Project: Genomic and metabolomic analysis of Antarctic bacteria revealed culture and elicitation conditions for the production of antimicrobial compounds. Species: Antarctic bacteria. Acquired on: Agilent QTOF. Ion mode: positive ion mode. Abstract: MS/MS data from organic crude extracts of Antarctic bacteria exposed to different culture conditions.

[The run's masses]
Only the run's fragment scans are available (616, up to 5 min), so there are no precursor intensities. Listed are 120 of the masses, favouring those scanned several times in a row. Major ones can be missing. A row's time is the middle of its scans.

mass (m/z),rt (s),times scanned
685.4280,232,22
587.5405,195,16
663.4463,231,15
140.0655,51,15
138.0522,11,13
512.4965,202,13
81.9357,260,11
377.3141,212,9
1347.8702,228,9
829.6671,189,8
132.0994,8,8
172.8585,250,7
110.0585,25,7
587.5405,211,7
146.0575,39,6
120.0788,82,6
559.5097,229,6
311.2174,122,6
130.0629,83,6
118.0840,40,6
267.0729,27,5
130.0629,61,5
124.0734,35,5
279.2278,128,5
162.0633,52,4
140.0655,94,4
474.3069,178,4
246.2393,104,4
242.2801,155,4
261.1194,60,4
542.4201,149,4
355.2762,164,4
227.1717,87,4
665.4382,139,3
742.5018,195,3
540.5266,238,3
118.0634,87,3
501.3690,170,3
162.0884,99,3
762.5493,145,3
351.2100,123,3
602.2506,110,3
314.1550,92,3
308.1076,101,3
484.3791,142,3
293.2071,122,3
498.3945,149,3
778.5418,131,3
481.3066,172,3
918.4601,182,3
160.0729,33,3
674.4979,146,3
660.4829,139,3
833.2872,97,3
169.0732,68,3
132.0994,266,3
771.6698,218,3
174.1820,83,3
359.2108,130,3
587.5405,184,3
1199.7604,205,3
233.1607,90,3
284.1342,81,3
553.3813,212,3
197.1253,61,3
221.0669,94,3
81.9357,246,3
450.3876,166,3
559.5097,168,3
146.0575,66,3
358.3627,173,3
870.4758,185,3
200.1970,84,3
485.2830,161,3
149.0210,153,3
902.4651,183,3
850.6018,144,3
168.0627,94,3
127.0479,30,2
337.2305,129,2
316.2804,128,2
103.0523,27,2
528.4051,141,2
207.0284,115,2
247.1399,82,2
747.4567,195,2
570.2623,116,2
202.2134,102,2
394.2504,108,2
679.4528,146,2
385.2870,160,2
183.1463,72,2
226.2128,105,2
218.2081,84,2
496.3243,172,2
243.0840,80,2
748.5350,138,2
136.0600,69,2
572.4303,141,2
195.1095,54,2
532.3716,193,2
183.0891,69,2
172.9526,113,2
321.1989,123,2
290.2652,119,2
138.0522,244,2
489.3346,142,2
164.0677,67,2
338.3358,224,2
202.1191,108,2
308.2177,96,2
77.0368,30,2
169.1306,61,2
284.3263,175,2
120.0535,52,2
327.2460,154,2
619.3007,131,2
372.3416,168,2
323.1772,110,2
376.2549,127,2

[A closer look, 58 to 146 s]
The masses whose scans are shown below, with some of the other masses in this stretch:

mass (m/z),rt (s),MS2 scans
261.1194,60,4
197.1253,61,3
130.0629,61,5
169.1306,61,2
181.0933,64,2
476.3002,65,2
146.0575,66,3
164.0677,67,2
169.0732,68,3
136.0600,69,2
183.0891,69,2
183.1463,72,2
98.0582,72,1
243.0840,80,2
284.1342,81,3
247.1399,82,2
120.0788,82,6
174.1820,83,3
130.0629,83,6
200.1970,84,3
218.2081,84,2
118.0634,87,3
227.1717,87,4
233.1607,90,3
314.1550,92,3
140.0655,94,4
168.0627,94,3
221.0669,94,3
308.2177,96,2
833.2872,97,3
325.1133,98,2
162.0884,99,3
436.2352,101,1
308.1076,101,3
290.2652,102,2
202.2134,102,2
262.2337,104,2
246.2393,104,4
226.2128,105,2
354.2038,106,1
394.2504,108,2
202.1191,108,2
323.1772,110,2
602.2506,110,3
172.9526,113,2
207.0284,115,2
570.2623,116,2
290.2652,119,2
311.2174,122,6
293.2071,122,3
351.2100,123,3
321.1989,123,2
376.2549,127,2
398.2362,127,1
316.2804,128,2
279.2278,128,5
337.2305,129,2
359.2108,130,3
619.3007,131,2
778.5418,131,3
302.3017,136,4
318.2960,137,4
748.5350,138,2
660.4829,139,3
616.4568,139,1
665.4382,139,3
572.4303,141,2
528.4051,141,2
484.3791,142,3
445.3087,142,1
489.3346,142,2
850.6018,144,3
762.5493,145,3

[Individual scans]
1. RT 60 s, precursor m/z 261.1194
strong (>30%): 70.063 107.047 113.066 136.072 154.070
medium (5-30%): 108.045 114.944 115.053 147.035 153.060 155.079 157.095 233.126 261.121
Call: The ion is C14H17N2O3+. A better scan would help confirm this. Much of the strong signal is not assigned to this ion.

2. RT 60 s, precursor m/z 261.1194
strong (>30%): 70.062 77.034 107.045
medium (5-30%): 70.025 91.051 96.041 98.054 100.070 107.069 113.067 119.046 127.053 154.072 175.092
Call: [M+H]+ of C14H16N2O3; probably cyclo(tyrosyl-prolyl), O=C1NC(Cc2ccc(O)cc2)C(=O)N2CCCC12 or a near isomer. (p = 0.80). Class: Carboxylic acids and derivatives.
Peaks:
127.053 = C10H7+
119.046 = C3H7N2O3+
107.069 = C4H11O3+
107.045 = C2H7N2O3+
91.051 = C2H7N2O2+

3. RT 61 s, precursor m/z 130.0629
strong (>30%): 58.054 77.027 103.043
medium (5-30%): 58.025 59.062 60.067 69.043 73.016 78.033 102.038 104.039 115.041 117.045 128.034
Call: Small ions: 59.062 C2H7N2+.

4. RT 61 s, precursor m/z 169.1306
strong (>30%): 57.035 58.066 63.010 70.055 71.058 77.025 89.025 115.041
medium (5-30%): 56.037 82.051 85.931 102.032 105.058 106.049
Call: Small ions: 58.066 C3H8N+.

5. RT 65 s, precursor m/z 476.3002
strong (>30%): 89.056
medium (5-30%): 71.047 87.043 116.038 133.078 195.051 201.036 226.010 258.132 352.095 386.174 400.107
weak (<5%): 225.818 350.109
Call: Tentative composition C20H46NO11+. A better scan would help confirm this. Much of the strong signal is not assigned to this ion.

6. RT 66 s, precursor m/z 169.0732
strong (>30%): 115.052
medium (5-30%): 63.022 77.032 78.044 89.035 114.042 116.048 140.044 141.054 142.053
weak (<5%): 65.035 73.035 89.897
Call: Tentative composition C9H10N2Na+. (p = 0.69).
Peaks:
63.022 = C5H3+

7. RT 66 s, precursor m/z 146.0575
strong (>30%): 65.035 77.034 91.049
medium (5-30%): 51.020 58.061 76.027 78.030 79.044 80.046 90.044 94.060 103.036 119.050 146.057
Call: C7H9NNaO+; most likely C7H9NO as [M+Na]+. No structure assigned. A better scan would help confirm this. (p = 0.75).
Peaks:
146.057 = C7H9NNaO+ precursor
80.046 = C3H7NNa+ (loss of C4H2O)
78.030 = C3H5NNa+ (loss of C4H4O)
Possible structures for C7H9NO [M+Na]+ (probability):
2-Acetyl-1-methylpyrrole, CC(=O)c1cccn1C 0.07
o-Anisidine, COc1ccccc1N 0.04
4-Ethyl-1H-pyrrole-2-carbaldehyde, CCc1c[nH]c(C=O)c1 0.03
other 0.86

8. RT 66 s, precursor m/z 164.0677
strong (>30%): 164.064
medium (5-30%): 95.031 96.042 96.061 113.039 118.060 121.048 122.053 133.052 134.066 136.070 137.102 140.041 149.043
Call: Unassigned.

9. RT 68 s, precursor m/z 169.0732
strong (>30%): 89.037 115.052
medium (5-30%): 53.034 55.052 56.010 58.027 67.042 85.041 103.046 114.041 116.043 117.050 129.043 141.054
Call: C9H10N2Na+; most likely C9H10N2 as [M+Na]+. No structure assigned. Another ion of the same compound would help confirm this. (p = 0.74).
Peaks:
129.043 = C6H6N2Na+ (loss of C3H4)

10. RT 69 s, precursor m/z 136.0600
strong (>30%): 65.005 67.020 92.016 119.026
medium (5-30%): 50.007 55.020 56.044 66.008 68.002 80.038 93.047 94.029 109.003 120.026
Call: The ion is C5H6N5+. A better scan would help confirm this. Much of the strong signal is not assigned to this ion.

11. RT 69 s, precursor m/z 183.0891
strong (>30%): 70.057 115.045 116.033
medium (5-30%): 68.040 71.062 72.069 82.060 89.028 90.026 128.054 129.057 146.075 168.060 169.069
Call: The ion is C12H11N2+. A better scan would help confirm this. Much of the strong signal is not assigned to this ion.

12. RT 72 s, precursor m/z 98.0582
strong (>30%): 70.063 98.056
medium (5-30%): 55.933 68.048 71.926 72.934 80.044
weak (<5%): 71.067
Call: Neutral losses: CO to 70.063, CH2O to 68.048. Small ions: 70.063 C4H8N+.

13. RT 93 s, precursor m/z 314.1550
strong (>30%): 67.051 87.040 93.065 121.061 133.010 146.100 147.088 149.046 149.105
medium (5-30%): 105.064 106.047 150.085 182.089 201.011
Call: Small ions: 105.064 C3H9N2O2+.

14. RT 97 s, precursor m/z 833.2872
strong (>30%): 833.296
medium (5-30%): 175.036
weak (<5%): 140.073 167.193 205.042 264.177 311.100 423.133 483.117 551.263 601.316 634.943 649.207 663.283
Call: C42H50NaO16+; most likely C42H50O16 as [M+Na]+. No structure assigned. A better scan would help confirm this. (p = 0.79).
Peaks:
833.296 = C42H50NaO16+ precursor
175.036 = C8H8NaO3+
Possible structures for C42H50O16 [M+Na]+ (probability):
COc1cc(C(O)C(CO)Oc2c(OC)cc(C3OCC4C(c5cc(OC)c(OC(CO)C(O)c6ccc(O)c(OC)c6)c(OC)c5)OCC34)cc2OC)ccc1O 0.16
COc1cc(C(O)C(CO)Oc2ccc(C(O)C(CO)Oc3c(OC)cc(C4OCC5C(c6cc(OC)c(O)c(OC)c6)OCC45)cc3OC)cc2OC)ccc1O 0.04
COc1cc(C(O)C(CO)Oc2c(OC)cc(C(O)C(CO)Oc3c(OC)cc(C4Oc5c(OC)cc(C=CCO)cc5C4CO)cc3OC)cc2OC)ccc1O 0.03
COc1cc(C(O)C(CO)Oc2c(OC)cc(C3OCC4C(c5cc(OC)c(OC(CO)C(O)c6cccc(O)c6OC)c(OC)c5)OCC34)cc2OC)ccc1O 0.03
other 0.74

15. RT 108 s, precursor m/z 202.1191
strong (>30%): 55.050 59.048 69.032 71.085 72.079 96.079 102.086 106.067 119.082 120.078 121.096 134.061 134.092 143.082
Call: Small ions: 121.096 C4H13N2O2+, 71.085 C5H11+, 59.048 C3H7O+.

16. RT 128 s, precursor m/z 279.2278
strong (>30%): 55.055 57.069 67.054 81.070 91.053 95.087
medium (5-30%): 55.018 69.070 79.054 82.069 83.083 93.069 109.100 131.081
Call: Tentative composition C18H31O2+. A better scan would help confirm this. (p = 0.85).
Peaks:
109.100 = C8H13+
95.087 = C7H11+
93.069 = C7H9+
91.053 = C7H7+
81.070 = C6H9+
79.054 = C6H7+
69.070 = C5H9+
67.054 = C5H7+
57.069 = C4H9+
55.055 = C4H7+
55.018 = C3H3O+

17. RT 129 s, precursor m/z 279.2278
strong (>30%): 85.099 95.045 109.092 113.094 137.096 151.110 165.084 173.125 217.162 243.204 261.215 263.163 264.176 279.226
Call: Small ions: 85.099 C6H13+.

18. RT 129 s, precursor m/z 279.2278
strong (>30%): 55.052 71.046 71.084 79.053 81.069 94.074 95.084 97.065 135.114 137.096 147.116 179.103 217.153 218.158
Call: The ion is C18H31O2+. A better scan would help confirm this. Much of the strong signal is not assigned to this ion.

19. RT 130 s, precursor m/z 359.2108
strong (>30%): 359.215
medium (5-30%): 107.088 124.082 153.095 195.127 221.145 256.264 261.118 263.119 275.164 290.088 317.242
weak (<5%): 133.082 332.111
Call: Tentatively COc1ccccc1N1CCN(CCCC(O)c2ccc(F)cc2)CC1 (C21H27FN2O2, [M+H]+). A better scan would help confirm this. (p = 0.55).
Peaks:
359.215 = C21H28FN2O2+ precursor
263.119 = C14H16FN2O2+ (loss of C7H12)
221.145 = C13H18FN2+
195.127 = C11H16FN2+
107.088 = C5H12FO+
Possible structures for C21H27FN2O2 [M+H]+ (probability):
COc1ccccc1N1CCN(CCCC(O)c2ccc(F)cc2)CC1 0.55
other 0.45

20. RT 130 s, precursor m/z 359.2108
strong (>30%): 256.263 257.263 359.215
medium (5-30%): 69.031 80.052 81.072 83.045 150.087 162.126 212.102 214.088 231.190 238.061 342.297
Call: Tentative composition C21H28FN2O2+. A better scan would help confirm this. Much of the strong signal is not assigned to this ion.

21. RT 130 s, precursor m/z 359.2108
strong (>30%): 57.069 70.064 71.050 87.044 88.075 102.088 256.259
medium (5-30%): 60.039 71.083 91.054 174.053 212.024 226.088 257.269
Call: Tentatively COc1ccccc1N1CCN(CCCC(O)c2ccc(F)cc2)CC1 (C21H27FN2O2, [M+H]+). A better scan would help confirm this. (p = 0.55).
Peaks:
174.053 = C10H8NO2+
88.075 = C4H10NO+
87.044 = C4H7O2+
71.050 = C4H7O+
70.064 = C4H8N+
57.069 = C4H9+
Possible structures for C21H27FN2O2 [M+H]+ (probability):
COc1ccccc1N1CCN(CCCC(O)c2ccc(F)cc2)CC1 0.55
other 0.45

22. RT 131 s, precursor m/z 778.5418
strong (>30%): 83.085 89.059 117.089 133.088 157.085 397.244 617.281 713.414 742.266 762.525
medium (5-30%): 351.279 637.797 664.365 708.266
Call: Small ions: 89.059 C4H9O2+, 83.085 C6H11+.

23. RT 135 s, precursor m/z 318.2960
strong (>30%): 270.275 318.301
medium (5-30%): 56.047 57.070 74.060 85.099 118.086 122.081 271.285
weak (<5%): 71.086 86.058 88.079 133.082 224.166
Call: Tentative composition C18H40NO3+. A better scan would help confirm this. (p = 0.82).
Peaks:
318.301 = C18H40NO3+ precursor
122.081 = C4H12NO3+
118.086 = C5H12NO2+
86.058 = C4H8NO+
74.060 = C3H8NO+
71.086 = C5H11+
57.070 = C4H9+

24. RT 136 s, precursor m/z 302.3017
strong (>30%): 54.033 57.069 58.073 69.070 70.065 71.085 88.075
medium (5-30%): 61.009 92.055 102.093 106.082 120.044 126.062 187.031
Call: Tentative composition C18H40NO2+. (p = 0.54).
Peaks:
88.075 = C4H10NO+
71.085 = C5H11+
70.065 = C4H8N+
69.070 = C5H9+
57.069 = C4H9+
54.033 = C3H4N+
Possible structures for C18H39NO2 [M+H]+ (probability):
2,2'-(Tetradecylimino)diethanol, CCCCCCCCCCCCCCN(CCO)CCO 0.13
other 0.87

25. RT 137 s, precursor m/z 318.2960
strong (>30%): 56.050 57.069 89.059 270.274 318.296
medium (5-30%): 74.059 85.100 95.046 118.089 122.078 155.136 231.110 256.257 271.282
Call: Tentative composition C18H40NO3+. A better scan would help confirm this.

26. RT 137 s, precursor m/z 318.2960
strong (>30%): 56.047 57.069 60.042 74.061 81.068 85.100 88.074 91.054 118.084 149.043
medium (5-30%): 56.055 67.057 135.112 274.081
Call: Tentative composition C18H40NO3+. A better scan would help confirm this. (p = 0.71).
Peaks:
91.054 = C7H7+
88.074 = C4H10NO+
85.100 = C6H13+
81.068 = C6H9+
74.061 = C3H8NO+
57.069 = C4H9+

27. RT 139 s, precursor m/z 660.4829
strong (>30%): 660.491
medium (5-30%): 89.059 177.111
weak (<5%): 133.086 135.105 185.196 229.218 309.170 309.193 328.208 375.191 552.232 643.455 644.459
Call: Tentative composition C32H70NO12+. A better scan would help confirm this. (p = 0.67).
Peaks:
660.491 = C32H70NO12+ precursor
644.459 = C31H66NO12+ (loss of CH4)
643.455 = C32H67O12+ (loss of NH3)
309.170 = C17H25O5+
177.111 = C8H17O4+
133.086 = C6H13O3+
89.059 = C4H9O2+

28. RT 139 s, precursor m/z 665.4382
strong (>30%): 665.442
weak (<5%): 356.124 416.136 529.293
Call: Tentative composition C32H66NaO12+. Another ion of the same compound would help confirm this.

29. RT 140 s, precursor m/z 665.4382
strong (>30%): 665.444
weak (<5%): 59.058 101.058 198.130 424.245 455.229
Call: Tentative composition C32H66NaO12+. Another ion of the same compound would help confirm this.

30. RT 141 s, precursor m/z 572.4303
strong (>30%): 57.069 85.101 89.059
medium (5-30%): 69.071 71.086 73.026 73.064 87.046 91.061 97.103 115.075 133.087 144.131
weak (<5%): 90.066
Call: [M+NH4]+ of C28H58O10; a weak lead is CCCCCCCCCCOCCOCCOCCOCCOCCOCCOCCOCCOCCO or something close to it. (p = 0.50).
Peaks:
115.075 = C6H11O2+
89.059 = C4H9O2+
85.101 = C6H13+
73.064 = C4H9O+
71.086 = C5H11+
57.069 = C4H9+

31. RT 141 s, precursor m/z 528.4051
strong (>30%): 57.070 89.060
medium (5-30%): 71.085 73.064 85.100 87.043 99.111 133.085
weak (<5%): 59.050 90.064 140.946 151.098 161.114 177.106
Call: [M+NH4]+ of C26H54O9; a weak lead is CCCCCCCCCCOCCOCCOCCOCCOCCOCCOCCOCCO or something close to it. (p = 0.68). Class: Organooxygen compounds.
Peaks:
133.085 = C6H13O3+
89.060 = C4H9O2+
87.043 = C4H7O2+
85.100 = C6H13+
73.064 = C4H9O+
71.085 = C5H11+
57.070 = C4H9+

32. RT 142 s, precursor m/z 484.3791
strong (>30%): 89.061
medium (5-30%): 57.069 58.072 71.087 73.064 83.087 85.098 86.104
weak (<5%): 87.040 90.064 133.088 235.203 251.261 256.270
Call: C24H54NO8+; most likely C24H50O8 as [M+NH4]+. No structure assigned. (p = 0.89). Class: Organooxygen compounds. A better scan would help confirm this.
Peaks:
89.061 = C4H9O2+
73.064 = C4H9O+
57.069 = C4H9+
Possible structures for C24H50O8 [M+NH4]+ (probability):
CCCCCCCCCCOCCOCCOCCOCCOCCOCCOCCO 0.39
other 0.61

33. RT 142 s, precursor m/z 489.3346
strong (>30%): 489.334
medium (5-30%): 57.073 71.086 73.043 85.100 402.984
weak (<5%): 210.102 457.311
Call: Elutes with scan 32, and the two masses fit one molecule, C24H50O8, as [M+NH4]+ there and [M+Na]+ here. That would make the ion C24H50NaO8+.

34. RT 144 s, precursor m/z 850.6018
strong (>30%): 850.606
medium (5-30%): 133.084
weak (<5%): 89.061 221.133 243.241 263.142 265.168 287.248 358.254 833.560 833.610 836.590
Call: Tentative composition C41H88NO16+. A better scan would help confirm this.

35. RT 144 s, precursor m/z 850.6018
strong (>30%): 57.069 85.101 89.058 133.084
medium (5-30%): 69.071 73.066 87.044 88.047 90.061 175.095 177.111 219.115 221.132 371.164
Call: [M+NH4]+ of C41H84O16; a weak lead is CCCCCCCCCCCOCCOCCOCCOCCOCCOCCOCCOCCOCCOCCOCCOCCOCCOCCOCCO or something close to it. (p = 0.52). Class: Organooxygen compounds.
Peaks:
221.132 = C17H17+
219.115 = C17H15+
177.111 = C8H17O4+
175.095 = C8H15O4+
133.084 = C6H13O3+
89.058 = C4H9O2+
87.044 = C4H7O2+
85.101 = C6H13+
57.069 = C4H9+
Possible structures for C41H84O16 [M+NH4]+ (probability):
CCCCCCCCCCCOCCOCCOCCOCCOCCOCCOCCOCCOCCOCCOCCOCCOCCOCCOCCO 0.40
other 0.60

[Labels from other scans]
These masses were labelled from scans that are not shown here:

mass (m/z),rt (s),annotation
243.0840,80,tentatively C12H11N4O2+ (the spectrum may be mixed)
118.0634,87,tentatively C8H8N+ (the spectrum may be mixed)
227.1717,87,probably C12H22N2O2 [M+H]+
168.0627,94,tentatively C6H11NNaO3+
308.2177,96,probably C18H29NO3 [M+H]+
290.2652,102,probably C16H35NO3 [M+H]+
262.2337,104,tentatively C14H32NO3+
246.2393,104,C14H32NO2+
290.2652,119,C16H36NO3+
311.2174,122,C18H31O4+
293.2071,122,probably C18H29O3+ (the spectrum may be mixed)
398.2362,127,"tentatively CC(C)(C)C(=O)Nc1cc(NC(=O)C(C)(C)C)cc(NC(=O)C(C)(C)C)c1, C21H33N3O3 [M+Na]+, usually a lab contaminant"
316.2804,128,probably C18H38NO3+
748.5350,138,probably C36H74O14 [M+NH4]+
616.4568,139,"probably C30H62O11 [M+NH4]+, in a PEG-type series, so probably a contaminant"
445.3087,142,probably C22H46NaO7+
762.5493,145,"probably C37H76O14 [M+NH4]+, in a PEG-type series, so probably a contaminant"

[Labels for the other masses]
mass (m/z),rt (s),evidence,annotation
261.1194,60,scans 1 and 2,"likely cyclo(tyrosyl-prolyl) or an isomer, C14H16N2O3 [M+H]+"
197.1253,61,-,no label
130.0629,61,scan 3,no label
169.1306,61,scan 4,no label
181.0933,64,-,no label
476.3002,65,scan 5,tentatively C20H46NO11+ (the spectrum may be mixed)
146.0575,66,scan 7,probably C7H9NO [M+Na]+
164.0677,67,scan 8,no label
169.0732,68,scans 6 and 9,probably C9H10N2 [M+Na]+
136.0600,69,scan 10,probably C5H6N5+ (the spectrum may be mixed)
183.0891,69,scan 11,probably C12H11N2+ (the spectrum may be mixed)
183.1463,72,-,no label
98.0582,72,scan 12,no label
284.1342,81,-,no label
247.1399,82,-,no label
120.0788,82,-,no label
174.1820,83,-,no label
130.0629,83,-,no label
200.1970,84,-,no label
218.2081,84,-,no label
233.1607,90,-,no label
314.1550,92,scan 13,no label
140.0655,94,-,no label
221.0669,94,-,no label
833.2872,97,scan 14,probably C42H50O16 [M+Na]+
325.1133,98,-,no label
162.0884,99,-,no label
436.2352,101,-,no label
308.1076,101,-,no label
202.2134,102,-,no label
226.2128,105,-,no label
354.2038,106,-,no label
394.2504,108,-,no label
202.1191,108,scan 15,no label
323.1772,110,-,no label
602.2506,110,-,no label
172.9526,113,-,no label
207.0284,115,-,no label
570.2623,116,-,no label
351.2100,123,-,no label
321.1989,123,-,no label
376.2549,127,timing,"probably [M+H]+ of the molecule that gives 398.2362 (C21H33N3O3), usually a lab contaminant"
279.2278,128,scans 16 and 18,tentatively C18H31O2+
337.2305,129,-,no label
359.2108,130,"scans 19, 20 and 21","tentatively COc1ccccc1N1CCN(CCCC(O)c2ccc(F)cc2)CC1, C21H27FN2O2 [M+H]+"
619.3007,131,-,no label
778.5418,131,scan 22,no label
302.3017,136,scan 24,tentatively C18H40NO2+
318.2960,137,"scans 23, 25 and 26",tentatively C18H40NO3+
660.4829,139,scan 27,"tentatively C32H70NO12+, in a PEG-type series, so probably a contaminant"
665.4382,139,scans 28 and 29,tentatively C32H66NaO12+
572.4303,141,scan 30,"tentatively CCCCCCCCCCOCCOCCOCCOCCOCCOCCOCCOCCOCCO or an isomer, C28H58O10 [M+NH4]+, usually a lab contaminant"
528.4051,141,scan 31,"tentatively CCCCCCCCCCOCCOCCOCCOCCOCCOCCOCCOCCO or an isomer, C26H54O9 [M+NH4]+, usually a lab contaminant"
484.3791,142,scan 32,"probably C24H50O8 [M+NH4]+, in a PEG-type series, so probably a contaminant"
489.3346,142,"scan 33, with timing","probably [M+Na]+ of the molecule that gives 484.3791 (C24H50O8), in a PEG-type series, so probably a contaminant"
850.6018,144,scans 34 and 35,"tentatively CCCCCCCCCCCOCCOCCOCCOCCOCCOCCOCCOCCOCCOCCOCCOCCOCCOCCOCCO or an isomer, C41H84O16 [M+NH4]+, usually a lab contaminant"

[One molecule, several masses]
- At 127 s, 2 masses probably come from one molecule, tentatively CC(C)(C)C(=O)Nc1cc(NC(=O)C(C)(C)C)cc(NC(=O)C(C)(C)C)c1 (C21H33N3O3), usually a lab contaminant: 398.2362 [M+Na]+ and 376.2549 [M+H]+.
- At 142 s, 2 masses probably come from one molecule, C24H50O8, in a PEG-type series, so probably a contaminant: 484.3791 [M+NH4]+ and 489.3346 [M+Na]+.